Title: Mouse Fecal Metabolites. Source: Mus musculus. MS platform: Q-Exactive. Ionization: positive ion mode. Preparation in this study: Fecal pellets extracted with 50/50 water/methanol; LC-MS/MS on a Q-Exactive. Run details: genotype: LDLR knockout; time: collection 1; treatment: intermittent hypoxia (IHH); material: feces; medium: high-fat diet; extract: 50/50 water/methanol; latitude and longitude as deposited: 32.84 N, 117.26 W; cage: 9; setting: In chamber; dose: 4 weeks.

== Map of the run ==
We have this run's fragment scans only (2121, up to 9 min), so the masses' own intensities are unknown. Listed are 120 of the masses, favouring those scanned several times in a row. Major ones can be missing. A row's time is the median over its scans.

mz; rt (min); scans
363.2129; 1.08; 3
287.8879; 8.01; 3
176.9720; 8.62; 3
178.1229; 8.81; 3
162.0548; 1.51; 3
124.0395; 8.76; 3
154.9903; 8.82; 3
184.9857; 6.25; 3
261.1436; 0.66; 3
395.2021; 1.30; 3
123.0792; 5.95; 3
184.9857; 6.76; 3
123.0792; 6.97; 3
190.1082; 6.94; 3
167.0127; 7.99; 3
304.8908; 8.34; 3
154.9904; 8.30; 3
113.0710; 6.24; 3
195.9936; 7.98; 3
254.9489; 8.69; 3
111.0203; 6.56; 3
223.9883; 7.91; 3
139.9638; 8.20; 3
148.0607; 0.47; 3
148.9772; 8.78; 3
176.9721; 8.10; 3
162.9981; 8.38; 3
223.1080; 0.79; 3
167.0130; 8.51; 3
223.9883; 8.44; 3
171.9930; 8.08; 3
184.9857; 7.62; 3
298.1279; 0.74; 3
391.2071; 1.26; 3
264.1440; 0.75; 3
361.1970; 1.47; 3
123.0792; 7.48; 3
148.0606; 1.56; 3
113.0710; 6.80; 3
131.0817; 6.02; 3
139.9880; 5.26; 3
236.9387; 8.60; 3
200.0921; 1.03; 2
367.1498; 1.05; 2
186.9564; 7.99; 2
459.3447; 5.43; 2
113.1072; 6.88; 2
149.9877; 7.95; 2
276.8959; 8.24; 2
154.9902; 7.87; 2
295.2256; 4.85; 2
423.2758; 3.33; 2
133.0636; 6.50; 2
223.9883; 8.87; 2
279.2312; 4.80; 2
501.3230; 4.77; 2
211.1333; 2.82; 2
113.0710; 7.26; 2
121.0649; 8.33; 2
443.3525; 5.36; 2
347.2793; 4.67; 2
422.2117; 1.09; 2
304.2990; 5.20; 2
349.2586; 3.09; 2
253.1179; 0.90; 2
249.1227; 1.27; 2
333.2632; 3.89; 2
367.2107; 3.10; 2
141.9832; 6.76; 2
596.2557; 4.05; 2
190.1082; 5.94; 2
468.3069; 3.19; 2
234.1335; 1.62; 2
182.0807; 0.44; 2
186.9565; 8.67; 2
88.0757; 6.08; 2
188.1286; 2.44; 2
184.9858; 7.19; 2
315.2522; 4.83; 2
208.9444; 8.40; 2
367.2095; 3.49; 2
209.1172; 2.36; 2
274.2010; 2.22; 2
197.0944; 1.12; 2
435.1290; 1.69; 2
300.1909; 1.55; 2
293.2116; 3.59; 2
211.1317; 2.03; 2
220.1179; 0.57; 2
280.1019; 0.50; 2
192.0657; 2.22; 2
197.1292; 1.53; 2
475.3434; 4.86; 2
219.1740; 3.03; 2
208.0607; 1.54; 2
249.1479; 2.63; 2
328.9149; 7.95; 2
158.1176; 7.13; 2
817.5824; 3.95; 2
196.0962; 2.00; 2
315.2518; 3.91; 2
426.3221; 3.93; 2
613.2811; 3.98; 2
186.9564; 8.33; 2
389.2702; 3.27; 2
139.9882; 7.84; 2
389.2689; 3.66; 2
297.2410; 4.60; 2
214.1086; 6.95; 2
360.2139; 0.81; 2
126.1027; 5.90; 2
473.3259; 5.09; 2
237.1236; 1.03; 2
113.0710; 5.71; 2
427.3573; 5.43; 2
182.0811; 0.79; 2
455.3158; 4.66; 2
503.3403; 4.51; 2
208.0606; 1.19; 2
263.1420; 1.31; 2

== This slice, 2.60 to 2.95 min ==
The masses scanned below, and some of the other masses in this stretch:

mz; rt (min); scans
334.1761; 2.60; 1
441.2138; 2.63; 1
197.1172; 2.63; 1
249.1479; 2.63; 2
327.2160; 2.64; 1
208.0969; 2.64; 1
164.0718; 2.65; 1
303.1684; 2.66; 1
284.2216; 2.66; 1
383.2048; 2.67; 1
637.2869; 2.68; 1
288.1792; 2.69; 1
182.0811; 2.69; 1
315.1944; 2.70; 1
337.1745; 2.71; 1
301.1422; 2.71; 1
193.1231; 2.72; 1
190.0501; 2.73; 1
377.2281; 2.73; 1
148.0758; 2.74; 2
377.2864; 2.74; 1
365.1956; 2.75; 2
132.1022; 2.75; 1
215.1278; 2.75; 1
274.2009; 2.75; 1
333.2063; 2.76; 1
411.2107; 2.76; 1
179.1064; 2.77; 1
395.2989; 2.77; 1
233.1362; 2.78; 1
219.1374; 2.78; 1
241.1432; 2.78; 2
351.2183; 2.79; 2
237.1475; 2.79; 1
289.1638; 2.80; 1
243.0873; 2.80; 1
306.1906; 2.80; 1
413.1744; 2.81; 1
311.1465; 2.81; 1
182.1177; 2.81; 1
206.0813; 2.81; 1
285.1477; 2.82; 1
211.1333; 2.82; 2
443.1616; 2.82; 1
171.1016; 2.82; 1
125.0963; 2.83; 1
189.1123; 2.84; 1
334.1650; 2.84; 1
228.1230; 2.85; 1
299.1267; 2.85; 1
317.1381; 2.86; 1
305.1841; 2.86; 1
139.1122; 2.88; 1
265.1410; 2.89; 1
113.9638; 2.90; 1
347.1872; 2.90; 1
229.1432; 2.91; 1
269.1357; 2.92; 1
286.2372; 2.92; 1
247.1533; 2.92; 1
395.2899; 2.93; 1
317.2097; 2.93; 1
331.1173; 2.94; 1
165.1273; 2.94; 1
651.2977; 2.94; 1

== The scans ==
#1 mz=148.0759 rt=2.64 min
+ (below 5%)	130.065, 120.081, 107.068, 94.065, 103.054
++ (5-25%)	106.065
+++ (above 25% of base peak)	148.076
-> Ion formula C9H10NO+; adduct and structure open. May be an in-source fragment. (p = 1.00).
Annotated peaks: 94.065 = C6H8N+ (loss of C3H2O); 103.054 = C8H7+ (loss of CH3NO); 106.065 = C7H8N+ (loss of C2H2O); 120.081 = C8H10N+ (loss of CO); 130.065 = C9H8N+ (loss of H2O); 148.076 = precursor

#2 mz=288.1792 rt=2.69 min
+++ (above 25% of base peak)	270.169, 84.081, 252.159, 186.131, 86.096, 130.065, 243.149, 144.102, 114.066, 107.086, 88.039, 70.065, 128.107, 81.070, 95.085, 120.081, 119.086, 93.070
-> Tentative composition C14H26NO5+. (p = 0.73).
Annotated peaks: 70.065 = C4H8N+; 81.070 = C6H9+; 84.081 = C5H10N+; 86.096 = C5H12N+; 88.039 = C3H6NO2+; 93.070 = C7H9+ (loss of C7H17NO5); 95.085 = C7H11+ (loss of C7H15NO5); 107.086 = C8H11+ (loss of C6H15NO5); 119.086 = C9H11+; 120.081 = C8H10N+; 128.107 = C7H14NO+ (loss of C7H12O4); 130.065 = C9H8N+; 144.102 = C7H14NO2+ (loss of C7H12O3); 252.159 = C14H22NO3+ (loss of 2 H2O); 270.169 = C14H24NO4+ (loss of H2O)

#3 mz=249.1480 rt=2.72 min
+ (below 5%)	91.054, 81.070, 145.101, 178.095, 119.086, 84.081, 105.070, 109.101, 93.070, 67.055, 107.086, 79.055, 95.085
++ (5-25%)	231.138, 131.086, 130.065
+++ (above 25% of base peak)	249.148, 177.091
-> Formula only (level 4): ion C15H21O3+; adduct uncertain.
Annotated peaks: 67.055 = C5H7+ (loss of C10H14O3); 79.055 = C6H7+ (loss of C9H14O3); 81.070 = C6H9+ (loss of C9H12O3); 91.054 = C7H7+ (loss of C8H14O3); 93.070 = C7H9+ (loss of C8H12O3); 95.085 = C7H11+ (loss of C8H10O3); 105.070 = C8H9+ (loss of C7H12O3); 107.086 = C8H11+ (loss of C7H10O3); 109.101 = C8H13+ (loss of C7H8O3); 119.086 = C9H11+ (loss of C6H10O3); 131.086 = C10H11+ (loss of C5H10O3); 145.101 = C11H13+ (loss of C4H8O3); 177.091 = C11H13O2+ (loss of C4H8O); 231.138 = C15H19O2+ (loss of H2O); 249.148 = precursor

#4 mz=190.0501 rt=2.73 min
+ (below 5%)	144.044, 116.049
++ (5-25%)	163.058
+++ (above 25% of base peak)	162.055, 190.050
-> Ion formula C10H8NO3+; adduct and structure open. (p = 1.00).
Annotated peaks: 162.055 = C9H8NO2+ (loss of CO); 190.050 = precursor

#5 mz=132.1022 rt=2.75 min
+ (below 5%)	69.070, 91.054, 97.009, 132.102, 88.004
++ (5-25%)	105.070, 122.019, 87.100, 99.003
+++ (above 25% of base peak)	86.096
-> Likely formula C6H13NO2 ([M+H]+, ion C6H14NO2+). (p = 0.98).
Structure candidates for C6H13NO2 [M+H]+, most likely first: 0.15 Leucine, CC(C)CC(N)C(=O)O; 0.04 Isoleucine, CCC(C)C(N)C(=O)O; 0.04 Norleucine, CCCCC(N)C(=O)O; 0.77 none of these
Annotated peaks: 69.070 = C5H9+ (loss of CH5NO2); 86.096 = C5H12N+ (loss of CH2O2); 132.102 = precursor

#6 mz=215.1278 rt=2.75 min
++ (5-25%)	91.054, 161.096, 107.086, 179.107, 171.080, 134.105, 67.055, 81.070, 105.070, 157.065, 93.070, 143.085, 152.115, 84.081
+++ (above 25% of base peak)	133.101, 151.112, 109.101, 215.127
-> Ion formula C11H19O4+; adduct and structure open. (p = 1.00).
Annotated peaks: 67.055 = C5H7+ (loss of C6H12O4); 81.070 = C6H9+ (loss of C5H10O4); 91.054 = C7H7+; 93.070 = C7H9+ (loss of C4H10O4); 105.070 = C8H9+; 107.086 = C8H11+ (loss of C3H8O4); 109.101 = C8H13+ (loss of C3H6O4); 133.101 = C10H13+; 143.085 = C11H11+; 151.112 = C10H15O+ (loss of CH2O2 + H2O); 161.096 = C11H13O+ (loss of 3 H2O); 179.107 = C11H15O2+ (loss of 2 H2O); 215.127 = precursor

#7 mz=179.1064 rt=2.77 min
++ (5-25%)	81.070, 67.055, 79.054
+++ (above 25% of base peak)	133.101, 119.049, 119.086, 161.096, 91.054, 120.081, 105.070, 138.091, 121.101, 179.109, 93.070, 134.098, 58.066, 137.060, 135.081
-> Neutral losses: H2O to 161.096, C3H6 to 137.060, CH2O2 to 133.101, C2H4O2 to 119.086. Fragments with one fitting formula: 133.101 C10H13+, 120.081 C8H10N+, 119.086 C9H11+, 105.070 C8H9+, 93.070 C7H9+, 91.054 C7H7+, 81.070 C6H9+, 79.054 C6H7+, 67.055 C5H7+, 58.066 C3H8N+.

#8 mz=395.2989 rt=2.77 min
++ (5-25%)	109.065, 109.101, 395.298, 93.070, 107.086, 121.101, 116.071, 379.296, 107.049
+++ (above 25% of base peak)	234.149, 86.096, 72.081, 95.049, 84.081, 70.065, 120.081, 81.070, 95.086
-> Fragments with one fitting formula: 120.081 C8H10N+, 116.071 C5H10NO2+, 109.101 C8H13+, 107.086 C8H11+, 95.086 C7H11+, 93.070 C7H9+, 86.096 C5H12N+, 84.081 C5H10N+, 81.070 C6H9+, 72.081 C4H10N+, 70.065 C4H8N+. Tentative formulas, best first: C21H39N4O3+, score 0.40.

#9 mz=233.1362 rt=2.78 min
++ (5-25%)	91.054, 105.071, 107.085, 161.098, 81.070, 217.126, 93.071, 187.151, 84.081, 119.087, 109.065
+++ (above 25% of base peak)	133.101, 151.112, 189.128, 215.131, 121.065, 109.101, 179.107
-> Fragments with one fitting formula: 133.101 C10H13+, 109.101 C8H13+, 107.085 C8H11+, 105.071 C8H9+, 93.071 C7H9+, 91.054 C7H7+, 84.081 C5H10N+, 81.070 C6H9+.

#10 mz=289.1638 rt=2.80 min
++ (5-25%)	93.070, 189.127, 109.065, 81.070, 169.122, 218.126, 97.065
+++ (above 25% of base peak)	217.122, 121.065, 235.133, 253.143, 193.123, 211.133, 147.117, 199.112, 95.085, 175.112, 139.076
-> Likely formula C14H24O6 ([M+H]+, ion C14H25O6+). (p = 0.99).
Structure candidates for C14H24O6 [M+H]+, most likely first: 0.30 3,10-dihydroxy-4,9-dimethyldodec-6-enedioic acid, CC(CC=CCC(C)C(O)CC(=O)O)C(O)CC(=O)O; 0.70 none of these
Annotated peaks: 81.070 = C6H9+; 93.070 = C7H9+ (loss of C7H16O6); 95.085 = C7H11+ (loss of C7H14O6); 97.065 = C6H9O+ (loss of C8H16O5); 109.065 = C7H9O+ (loss of C7H16O5); 121.065 = C8H9O+; 139.076 = C8H11O2+ (loss of C6H14O4); 147.117 = C11H15+; 169.122 = C10H17O2+ (loss of C4H8O4); 175.112 = C12H15O+; 189.127 = C13H17O+; 193.123 = C12H17O2+; 199.112 = C14H15O+; 211.133 = C12H19O3+ (loss of C2H6O3); 217.122 = C14H17O2+; 235.133 = C14H19O3+ (loss of 3 H2O); 253.143 = C14H21O4+ (loss of 2 H2O)

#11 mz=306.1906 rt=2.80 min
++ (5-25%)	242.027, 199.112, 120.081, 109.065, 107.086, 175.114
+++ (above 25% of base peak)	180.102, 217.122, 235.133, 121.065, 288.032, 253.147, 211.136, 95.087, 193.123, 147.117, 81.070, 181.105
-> Elutes with scan 10, and together they fit one molecule, C14H24O6, as [M+H]+ there and [M+NH4]+ here. That would make the ion C14H28NO6+.
Annotated peaks: 81.070 = C6H9+; 95.087 = C7H11+; 107.086 = C8H11+; 109.065 = C7H9O+; 121.065 = C8H9O+; 147.117 = C11H15+; 193.123 = C12H17O2+; 217.122 = C14H17O2+; 235.133 = C14H19O3+

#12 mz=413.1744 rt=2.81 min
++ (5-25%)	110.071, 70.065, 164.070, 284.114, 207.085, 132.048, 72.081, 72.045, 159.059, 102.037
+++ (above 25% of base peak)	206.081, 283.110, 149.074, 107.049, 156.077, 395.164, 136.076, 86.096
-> Likely formula C19H28N2O6S ([M+H]+, ion C19H29N2O6S+). (p = 0.98).
Structure candidates for C19H28N2O6S [M+H]+, most likely first: 0.17 CC(C)(CO)C(O)C(=O)NCCC(=O)NCCSC(=O)Cc1ccc(O)cc1 (in silico); 0.83 none of these
Annotated peaks: 70.065 = C4H8N+; 72.045 = C3H6NO+; 72.081 = C4H10N+; 86.096 = C5H12N+; 102.037 = C4H8NS+; 107.049 = C7H7O+; 132.048 = C5H10NOS+; 136.076 = C8H10NO+; 149.074 = C5H13N2OS+; 159.059 = C6H11N2OS+; 164.070 = C9H10NO2+; 206.081 = C11H12NO3+; 283.110 = C13H19N2O3S+ (loss of C6H10O3); 395.164 = C19H27N2O5S+ (loss of H2O)

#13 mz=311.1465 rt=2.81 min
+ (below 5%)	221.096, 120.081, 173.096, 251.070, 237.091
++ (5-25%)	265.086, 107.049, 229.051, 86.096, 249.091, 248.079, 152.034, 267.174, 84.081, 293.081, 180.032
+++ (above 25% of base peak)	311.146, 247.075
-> Elutes with scan 10, and the two masses fit one molecule, C14H24O6, as [M+H]+ there and [M+Na]+ here. From this scan alone: Fragments with one fitting formula: 120.081 C8H10N+, 86.096 C5H12N+, 84.081 C5H10N+.

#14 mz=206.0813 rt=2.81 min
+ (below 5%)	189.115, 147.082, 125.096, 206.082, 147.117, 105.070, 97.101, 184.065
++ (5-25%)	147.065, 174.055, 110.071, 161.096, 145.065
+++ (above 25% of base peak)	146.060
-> Likely formula C11H11NO3 ([M+H]+, ion C11H12NO3+). (p = 0.94).
Structure candidates for C11H11NO3 [M+H]+, most likely first: 0.40 Methyl oxindole-3-acetate, COC(=O)CC1C(=O)Nc2ccccc21; 0.60 none of these
Annotated peaks: 145.065 = C10H9O+ (loss of CH3NO2); 146.060 = C9H8NO+ (loss of C2H4O2); 174.055 = C10H8NO2+ (loss of CH4O); 206.082 = precursor

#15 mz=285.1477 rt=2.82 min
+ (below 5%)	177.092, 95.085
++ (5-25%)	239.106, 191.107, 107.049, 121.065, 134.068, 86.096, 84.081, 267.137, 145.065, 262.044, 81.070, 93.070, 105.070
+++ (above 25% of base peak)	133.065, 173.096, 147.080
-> Likely formula C18H20O3 ([M+H]+, ion C18H21O3+). (p = 0.83).
Structure candidates, most likely first: 0.07 CC1c2cc(CCCO)ccc2OC1c1ccc(O)cc1 as [M+H]+; 0.05 Enterodiol, OCC(Cc1cccc(O)c1)C(CO)Cc1cccc(O)c1 as [M+H-H2O]+; 0.88 none of these
Annotated peaks: 81.070 = C6H9+; 93.070 = C7H9+ (loss of C11H12O3); 95.085 = C7H11+ (loss of C11H10O3); 105.070 = C8H9+ (loss of C10H12O3); 107.049 = C7H7O+ (loss of C11H14O2); 121.065 = C8H9O+ (loss of C10H12O2); 133.065 = C9H9O+ (loss of C9H12O2); 145.065 = C10H9O+ (loss of C8H12O2); 147.080 = C10H11O+ (loss of C8H10O2); 173.096 = C12H13O+ (loss of C6H8O2); 177.092 = C11H13O2+ (loss of C7H8O); 191.107 = C12H15O2+ (loss of C6H6O); 239.106 = C16H15O2+ (loss of C2H6O); 267.137 = C18H19O2+ (loss of H2O)

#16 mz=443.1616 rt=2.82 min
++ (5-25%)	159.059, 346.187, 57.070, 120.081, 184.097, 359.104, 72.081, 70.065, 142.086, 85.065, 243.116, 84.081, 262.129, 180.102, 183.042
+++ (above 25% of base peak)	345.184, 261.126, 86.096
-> Likely formula C16H31N2O8PS ([M+H]+, ion C16H32N2O8PS+). (p = 0.91). Likely class: Carboxylic acids and derivatives.
Annotated peaks: 57.070 = C4H9+; 70.065 = C4H8N+; 72.081 = C4H10N+; 84.081 = C5H10N+; 85.065 = C5H9O+; 86.096 = C5H12N+; 120.081 = C8H10N+; 142.086 = C7H12NO2+; 159.059 = C6H11N2OS+; 180.102 = C10H14NO2+; 183.042 = C5H12O5P+; 184.097 = C9H14NO3+; 345.184 = C16H29N2O4S+ (loss of H3PO4); 359.104 = C11H24N2O7PS+ (loss of C5H8O)

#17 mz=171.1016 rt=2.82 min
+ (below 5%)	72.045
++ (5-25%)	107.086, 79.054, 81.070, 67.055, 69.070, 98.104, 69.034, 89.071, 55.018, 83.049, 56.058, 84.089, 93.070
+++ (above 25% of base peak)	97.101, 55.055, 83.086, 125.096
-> Ion formula C9H15O3+; adduct and structure open. (p = 1.00).
Annotated peaks: 55.018 = C3H3O+ (loss of C6H12O2); 55.055 = C4H7+ (loss of C5H8O3); 67.055 = C5H7+ (loss of C4H8O3); 69.034 = C4H5O+ (loss of C5H10O2); 69.070 = C5H9+ (loss of C4H6O3); 79.054 = C6H7+ (loss of C3H8O3); 81.070 = C6H9+ (loss of C3H6O3); 83.049 = C5H7O+ (loss of C4H8O2); 83.086 = C6H11+ (loss of C3H4O3); 93.070 = C7H9+ (loss of C2H6O3); 97.101 = C7H13+ (loss of C2H2O3); 107.086 = C8H11+ (loss of CH2O2 + H2O); 125.096 = C8H13O+ (loss of CH2O2)

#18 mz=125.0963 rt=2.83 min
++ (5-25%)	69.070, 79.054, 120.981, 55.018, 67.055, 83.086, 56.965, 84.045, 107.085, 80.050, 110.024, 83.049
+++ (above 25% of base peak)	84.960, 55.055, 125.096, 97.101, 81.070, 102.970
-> Likely formula C8H12O ([M+H]+, ion C8H13O+). (p = 0.74).
Annotated peaks: 55.018 = C3H3O+ (loss of C5H10); 55.055 = C4H7+ (loss of C4H6O); 67.055 = C5H7+ (loss of C3H6O); 69.070 = C5H9+ (loss of C3H4O); 79.054 = C6H7+ (loss of C2H6O); 81.070 = C6H9+ (loss of C2H4O); 83.049 = C5H7O+ (loss of C3H6); 83.086 = C6H11+ (loss of C2H2O); 97.101 = C7H13+ (loss of CO); 107.085 = C8H11+ (loss of H2O); 125.096 = precursor

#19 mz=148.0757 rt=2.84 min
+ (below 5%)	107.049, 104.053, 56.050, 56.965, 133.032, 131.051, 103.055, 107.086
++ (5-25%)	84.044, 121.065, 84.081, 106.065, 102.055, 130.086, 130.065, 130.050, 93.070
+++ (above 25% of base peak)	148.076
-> Likely formula C9H9NO ([M+H]+, ion C9H10NO+). (p = 0.73).
Annotated peaks: 56.050 = C3H6N+ (loss of C6H4O); 84.044 = C4H6NO+ (loss of C5H4); 93.070 = C7H9+ (loss of C2HNO); 103.055 = C8H7+ (loss of CH3NO); 106.065 = C7H8N+ (loss of C2H2O); 107.049 = C7H7O+ (loss of C2H3N); 121.065 = C8H9O+ (loss of HCN); 130.065 = C9H8N+ (loss of H2O); 148.076 = precursor

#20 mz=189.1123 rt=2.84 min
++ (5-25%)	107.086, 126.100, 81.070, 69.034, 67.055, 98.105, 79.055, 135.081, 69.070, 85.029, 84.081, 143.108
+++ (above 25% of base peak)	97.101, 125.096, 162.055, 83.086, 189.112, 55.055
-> Likely formula C9H16O4 ([M+H]+, ion C9H17O4+). (p = 0.95). Likely class: Fatty Acyls.
Structure candidates for C9H16O4 [M+H]+, most likely first: 0.25 Azelaic acid, O=C(O)CCCCCCCC(=O)O; 0.03 3-ethylheptanedioic acid, CCC(CCCC(=O)O)CC(=O)O; 0.03 3,4-dimethylheptanedioic acid, CC(CCC(=O)O)C(C)CC(=O)O; 0.69 none of these
Annotated peaks: 55.055 = C4H7+ (loss of C5H10O4); 67.055 = C5H7+ (loss of C4H10O4); 69.034 = C4H5O+ (loss of C5H12O3); 69.070 = C5H9+ (loss of C4H8O4); 79.055 = C6H7+; 81.070 = C6H9+ (loss of C3H8O4); 83.086 = C6H11+ (loss of C3H6O4); 85.029 = C4H5O2+ (loss of C5H12O2); 97.101 = C7H13+ (loss of C2H4O4); 107.086 = C8H11+; 125.096 = C8H13O+ (loss of CH2O2 + H2O); 135.081 = C9H11O+ (loss of 3 H2O); 189.112 = precursor

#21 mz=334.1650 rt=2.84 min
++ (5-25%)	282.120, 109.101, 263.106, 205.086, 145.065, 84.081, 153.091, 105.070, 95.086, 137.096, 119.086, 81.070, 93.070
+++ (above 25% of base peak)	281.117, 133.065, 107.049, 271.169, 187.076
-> Likely formula C18H20O5 ([M+NH4]+, ion C18H24NO5+). (p = 0.99).
Annotated peaks: 81.070 = C6H9+; 93.070 = C7H9+; 95.086 = C7H11+; 105.070 = C8H9+; 107.049 = C7H7O+; 109.101 = C8H13+; 119.086 = C9H11+; 133.065 = C9H9O+; 137.096 = C9H13O+ (loss of C9H11NO4); 145.065 = C10H9O+ (loss of C8H15NO4); 153.091 = C9H13O2+ (loss of C9H11NO3); 187.076 = C12H11O2+ (loss of C6H13NO3); 205.086 = C12H13O3+ (loss of C6H11NO2); 263.106 = C18H15O2+; 281.117 = C18H17O3+ (loss of 2 H2O + NH3)

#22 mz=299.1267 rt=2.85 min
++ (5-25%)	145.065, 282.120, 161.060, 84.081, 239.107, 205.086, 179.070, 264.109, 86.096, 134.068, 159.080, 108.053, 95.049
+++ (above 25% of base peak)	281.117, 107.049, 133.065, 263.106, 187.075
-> Elutes with scan 21, and together they fit one molecule, C18H20O5, as [M+NH4]+ there and [M+H-H2O]+ here. From this scan alone: Neutral losses: H2O to 281.117, 2 H2O to 263.106, C2H4O2 to 239.107. Fragments with one fitting formula: 86.096 C5H12N+, 84.081 C5H10N+. Tentative formulas, best first: C13H20ClN4O2+, score 0.10.

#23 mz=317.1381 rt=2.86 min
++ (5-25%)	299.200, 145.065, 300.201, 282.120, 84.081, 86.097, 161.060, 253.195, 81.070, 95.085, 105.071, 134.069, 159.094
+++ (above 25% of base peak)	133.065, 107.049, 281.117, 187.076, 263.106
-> Comes out with scan 21, and the two masses fit one molecule, C18H20O5, as [M+NH4]+ there and [M+H]+ here. Going by this scan only: Neutral losses: 2 H2O to 281.117, 3 H2O to 263.106. Fragments with one fitting formula: 105.071 C8H9+, 95.085 C7H11+, 86.097 C5H12N+, 84.081 C5H10N+, 81.070 C6H9+.

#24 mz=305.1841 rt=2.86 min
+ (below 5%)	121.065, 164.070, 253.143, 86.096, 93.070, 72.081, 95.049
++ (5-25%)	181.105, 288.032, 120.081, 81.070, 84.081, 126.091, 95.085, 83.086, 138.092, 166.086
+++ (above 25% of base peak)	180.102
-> Tentative composition C17H25N2O3+. This scan alone may not settle the call. (p = 0.83).
Annotated peaks: 72.081 = C4H10N+; 81.070 = C6H9+; 83.086 = C6H11+; 84.081 = C5H10N+; 86.096 = C5H12N+; 93.070 = C7H9+; 95.085 = C7H11+; 120.081 = C8H10N+ (loss of C9H15NO3); 121.065 = C8H9O+ (loss of C9H16N2O2); 126.091 = C7H12NO+ (loss of C10H13NO2); 138.092 = C8H12NO+ (loss of C9H13NO2); 164.070 = C9H10NO2+ (loss of C8H15NO); 166.086 = C9H12NO2+ (loss of C8H13NO); 180.102 = C10H14NO2+ (loss of C7H11NO)

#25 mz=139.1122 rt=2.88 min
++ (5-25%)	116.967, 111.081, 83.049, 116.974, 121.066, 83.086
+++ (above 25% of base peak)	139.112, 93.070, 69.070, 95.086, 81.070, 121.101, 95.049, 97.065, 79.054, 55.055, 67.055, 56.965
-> Ion formula C9H15O+; adduct and structure open. (p = 1.00).
Annotated peaks: 55.055 = C4H7+ (loss of C5H8O); 67.055 = C5H7+ (loss of C4H8O); 69.070 = C5H9+ (loss of C4H6O); 79.054 = C6H7+ (loss of C3H8O); 81.070 = C6H9+ (loss of C3H6O); 83.049 = C5H7O+ (loss of C4H8); 83.086 = C6H11+ (loss of C3H4O); 93.070 = C7H9+ (loss of C2H6O); 95.049 = C6H7O+ (loss of C3H8); 95.086 = C7H11+ (loss of C2H4O); 97.065 = C6H9O+ (loss of C3H6); 111.081 = C7H11O+ (loss of C2H4); 139.112 = precursor

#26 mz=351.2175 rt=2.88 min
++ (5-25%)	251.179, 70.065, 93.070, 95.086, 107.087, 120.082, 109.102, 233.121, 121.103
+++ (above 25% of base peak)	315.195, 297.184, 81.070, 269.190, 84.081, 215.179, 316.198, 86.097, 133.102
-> Neutral losses: 2 H2O to 315.195, 3 H2O to 297.184. Fragments with one fitting formula: 133.102 C10H13+, 109.102 C8H13+, 107.087 C8H11+, 95.086 C7H11+, 93.070 C7H9+, 86.097 C5H12N+, 84.081 C5H10N+, 81.070 C6H9+, 70.065 C4H8N+.

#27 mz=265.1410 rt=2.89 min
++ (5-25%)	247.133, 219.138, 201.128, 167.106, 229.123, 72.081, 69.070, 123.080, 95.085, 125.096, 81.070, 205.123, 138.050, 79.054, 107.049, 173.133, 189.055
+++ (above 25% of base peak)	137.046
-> Ion formula C15H21O4+; adduct and structure open. Much of the strong signal is not assigned to this ion.

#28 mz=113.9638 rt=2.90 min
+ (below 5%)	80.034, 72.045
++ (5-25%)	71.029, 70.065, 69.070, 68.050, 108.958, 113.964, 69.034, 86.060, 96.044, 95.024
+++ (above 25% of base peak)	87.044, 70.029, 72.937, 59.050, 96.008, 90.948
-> Likely iron adduct ion: FeC2H4NO+. (p = 0.97)

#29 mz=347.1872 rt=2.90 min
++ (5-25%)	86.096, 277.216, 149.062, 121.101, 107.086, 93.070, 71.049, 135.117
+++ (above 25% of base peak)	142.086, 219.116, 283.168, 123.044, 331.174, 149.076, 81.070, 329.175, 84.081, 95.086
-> Fragments with one fitting formula: 135.117 C10H15+, 107.086 C8H11+, 95.086 C7H11+, 93.070 C7H9+, 86.096 C5H12N+, 84.081 C5H10N+, 81.070 C6H9+.

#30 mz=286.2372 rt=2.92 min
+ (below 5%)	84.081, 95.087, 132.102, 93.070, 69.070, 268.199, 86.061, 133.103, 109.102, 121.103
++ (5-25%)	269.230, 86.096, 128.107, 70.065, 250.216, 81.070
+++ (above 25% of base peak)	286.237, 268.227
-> Likely formula C16H31NO3 ([M+H]+, ion C16H32NO3+). (p = 0.82).
Structure candidates for C16H31NO3 [M+H]+, most likely first: 0.13 CC1NC(CCCCCCCCCC(=O)O)CCC1O (in silico); 0.87 none of these
Annotated peaks: 69.070 = C5H9+; 70.065 = C4H8N+; 81.070 = C6H9+; 84.081 = C5H10N+; 86.061 = C4H8NO+; 86.096 = C5H12N+; 93.070 = C7H9+; 95.087 = C7H11+ (loss of C9H21NO3); 109.102 = C8H13+ (loss of C8H19NO3); 128.107 = C7H14NO+ (loss of C9H18O2); 132.102 = C6H14NO2+ (loss of C10H18O); 250.216 = C16H28NO+ (loss of 2 H2O); 268.227 = C16H30NO2+ (loss of H2O); 286.237 = precursor

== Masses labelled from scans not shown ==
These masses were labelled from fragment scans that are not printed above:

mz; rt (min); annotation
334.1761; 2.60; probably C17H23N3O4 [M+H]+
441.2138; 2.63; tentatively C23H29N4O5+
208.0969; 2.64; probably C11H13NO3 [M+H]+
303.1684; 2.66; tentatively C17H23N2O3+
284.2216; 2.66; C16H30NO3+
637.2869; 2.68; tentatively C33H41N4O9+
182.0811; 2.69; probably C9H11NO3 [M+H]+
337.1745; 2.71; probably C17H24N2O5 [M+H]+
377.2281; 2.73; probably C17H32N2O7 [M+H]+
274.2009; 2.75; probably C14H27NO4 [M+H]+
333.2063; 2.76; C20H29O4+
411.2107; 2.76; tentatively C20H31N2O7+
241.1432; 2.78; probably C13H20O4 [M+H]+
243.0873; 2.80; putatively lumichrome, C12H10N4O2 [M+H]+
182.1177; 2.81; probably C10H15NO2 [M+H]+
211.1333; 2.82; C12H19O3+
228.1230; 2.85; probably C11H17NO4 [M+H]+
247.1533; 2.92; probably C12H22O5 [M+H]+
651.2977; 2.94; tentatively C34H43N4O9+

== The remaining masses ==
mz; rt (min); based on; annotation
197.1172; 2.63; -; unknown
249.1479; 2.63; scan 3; C15H21O3+
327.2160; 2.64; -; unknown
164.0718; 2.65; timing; probably [M+H-H2O]+ of the molecule that gives 182.0811 (C9H11NO3)
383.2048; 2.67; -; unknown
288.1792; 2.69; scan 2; tentatively C14H26NO5+
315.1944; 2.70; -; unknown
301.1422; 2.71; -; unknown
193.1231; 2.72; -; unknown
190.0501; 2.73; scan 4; C10H8NO3+
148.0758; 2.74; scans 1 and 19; probably C9H9NO [M+H]+
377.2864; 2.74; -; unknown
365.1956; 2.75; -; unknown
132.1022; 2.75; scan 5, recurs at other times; probably C6H13NO2 [M+H]+ (perhaps background, or a peak's tail)
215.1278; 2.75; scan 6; C11H19O4+
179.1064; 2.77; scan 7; unknown
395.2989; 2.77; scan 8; unknown
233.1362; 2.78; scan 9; unknown
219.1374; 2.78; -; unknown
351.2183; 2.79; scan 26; unknown
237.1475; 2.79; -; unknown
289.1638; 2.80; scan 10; probably C14H24O6 [M+H]+
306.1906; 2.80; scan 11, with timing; probably [M+NH4]+ of the molecule that gives 289.1638 (C14H24O6)
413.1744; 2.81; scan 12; probably C19H28N2O6S [M+H]+
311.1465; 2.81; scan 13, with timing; probably [M+Na]+ of the molecule that gives 289.1638 (C14H24O6)
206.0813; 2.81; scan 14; probably C11H11NO3 [M+H]+
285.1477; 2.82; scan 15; probably C18H20O3 [M+H]+
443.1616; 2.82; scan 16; probably C16H31N2O8PS [M+H]+
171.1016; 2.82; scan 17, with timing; probably [M+H-H2O]+ of the molecule that gives 189.1123 (C9H16O4)
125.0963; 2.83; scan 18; probably C8H12O [M+H]+
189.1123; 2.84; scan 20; probably C9H16O4 [M+H]+
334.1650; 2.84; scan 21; probably C18H20O5 [M+NH4]+
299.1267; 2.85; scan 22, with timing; probably [M+H-H2O]+ of the molecule that gives 334.1650 (C18H20O5)
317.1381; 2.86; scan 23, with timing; probably [M+H]+ of the molecule that gives 334.1650 (C18H20O5)
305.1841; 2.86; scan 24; tentatively C17H25N2O3+
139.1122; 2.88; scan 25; C9H15O+
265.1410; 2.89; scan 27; probably C15H21O4+ (the spectrum may be mixed)
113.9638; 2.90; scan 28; probably an iron adduct ion
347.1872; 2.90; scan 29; unknown
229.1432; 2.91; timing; probably [M+H-H2O]+ of the molecule that gives 247.1533 (C12H22O5)
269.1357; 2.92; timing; probably [M+Na]+ of the molecule that gives 247.1533 (C12H22O5)
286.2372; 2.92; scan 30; probably C16H31NO3 [M+H]+
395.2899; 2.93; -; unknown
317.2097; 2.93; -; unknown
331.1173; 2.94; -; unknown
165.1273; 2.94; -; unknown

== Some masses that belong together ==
- At 2.69 min, 2 masses probably come from one molecule, C9H11NO3: 182.0811 [M+H]+ and 164.0718 [M+H-H2O]+.
- At 2.80 min, 3 masses probably come from one molecule, C14H24O6: 289.1638 [M+H]+, 311.1465 [M+Na]+ and 306.1906 [M+NH4]+.
- At 2.84 min, 2 masses probably come from one molecule, C9H16O4: 189.1123 [M+H]+ and 171.1016 [M+H-H2O]+.
- At 2.84 min, 3 masses probably come from one molecule, C18H20O5: 334.1650 [M+NH4]+, 317.1381 [M+H]+ and 299.1267 [M+H-H2O]+.
- At 2.92 min, 3 masses probably come from one molecule, C12H22O5: 247.1533 [M+H]+, 269.1357 [M+Na]+ and 229.1432 [M+H-H2O]+.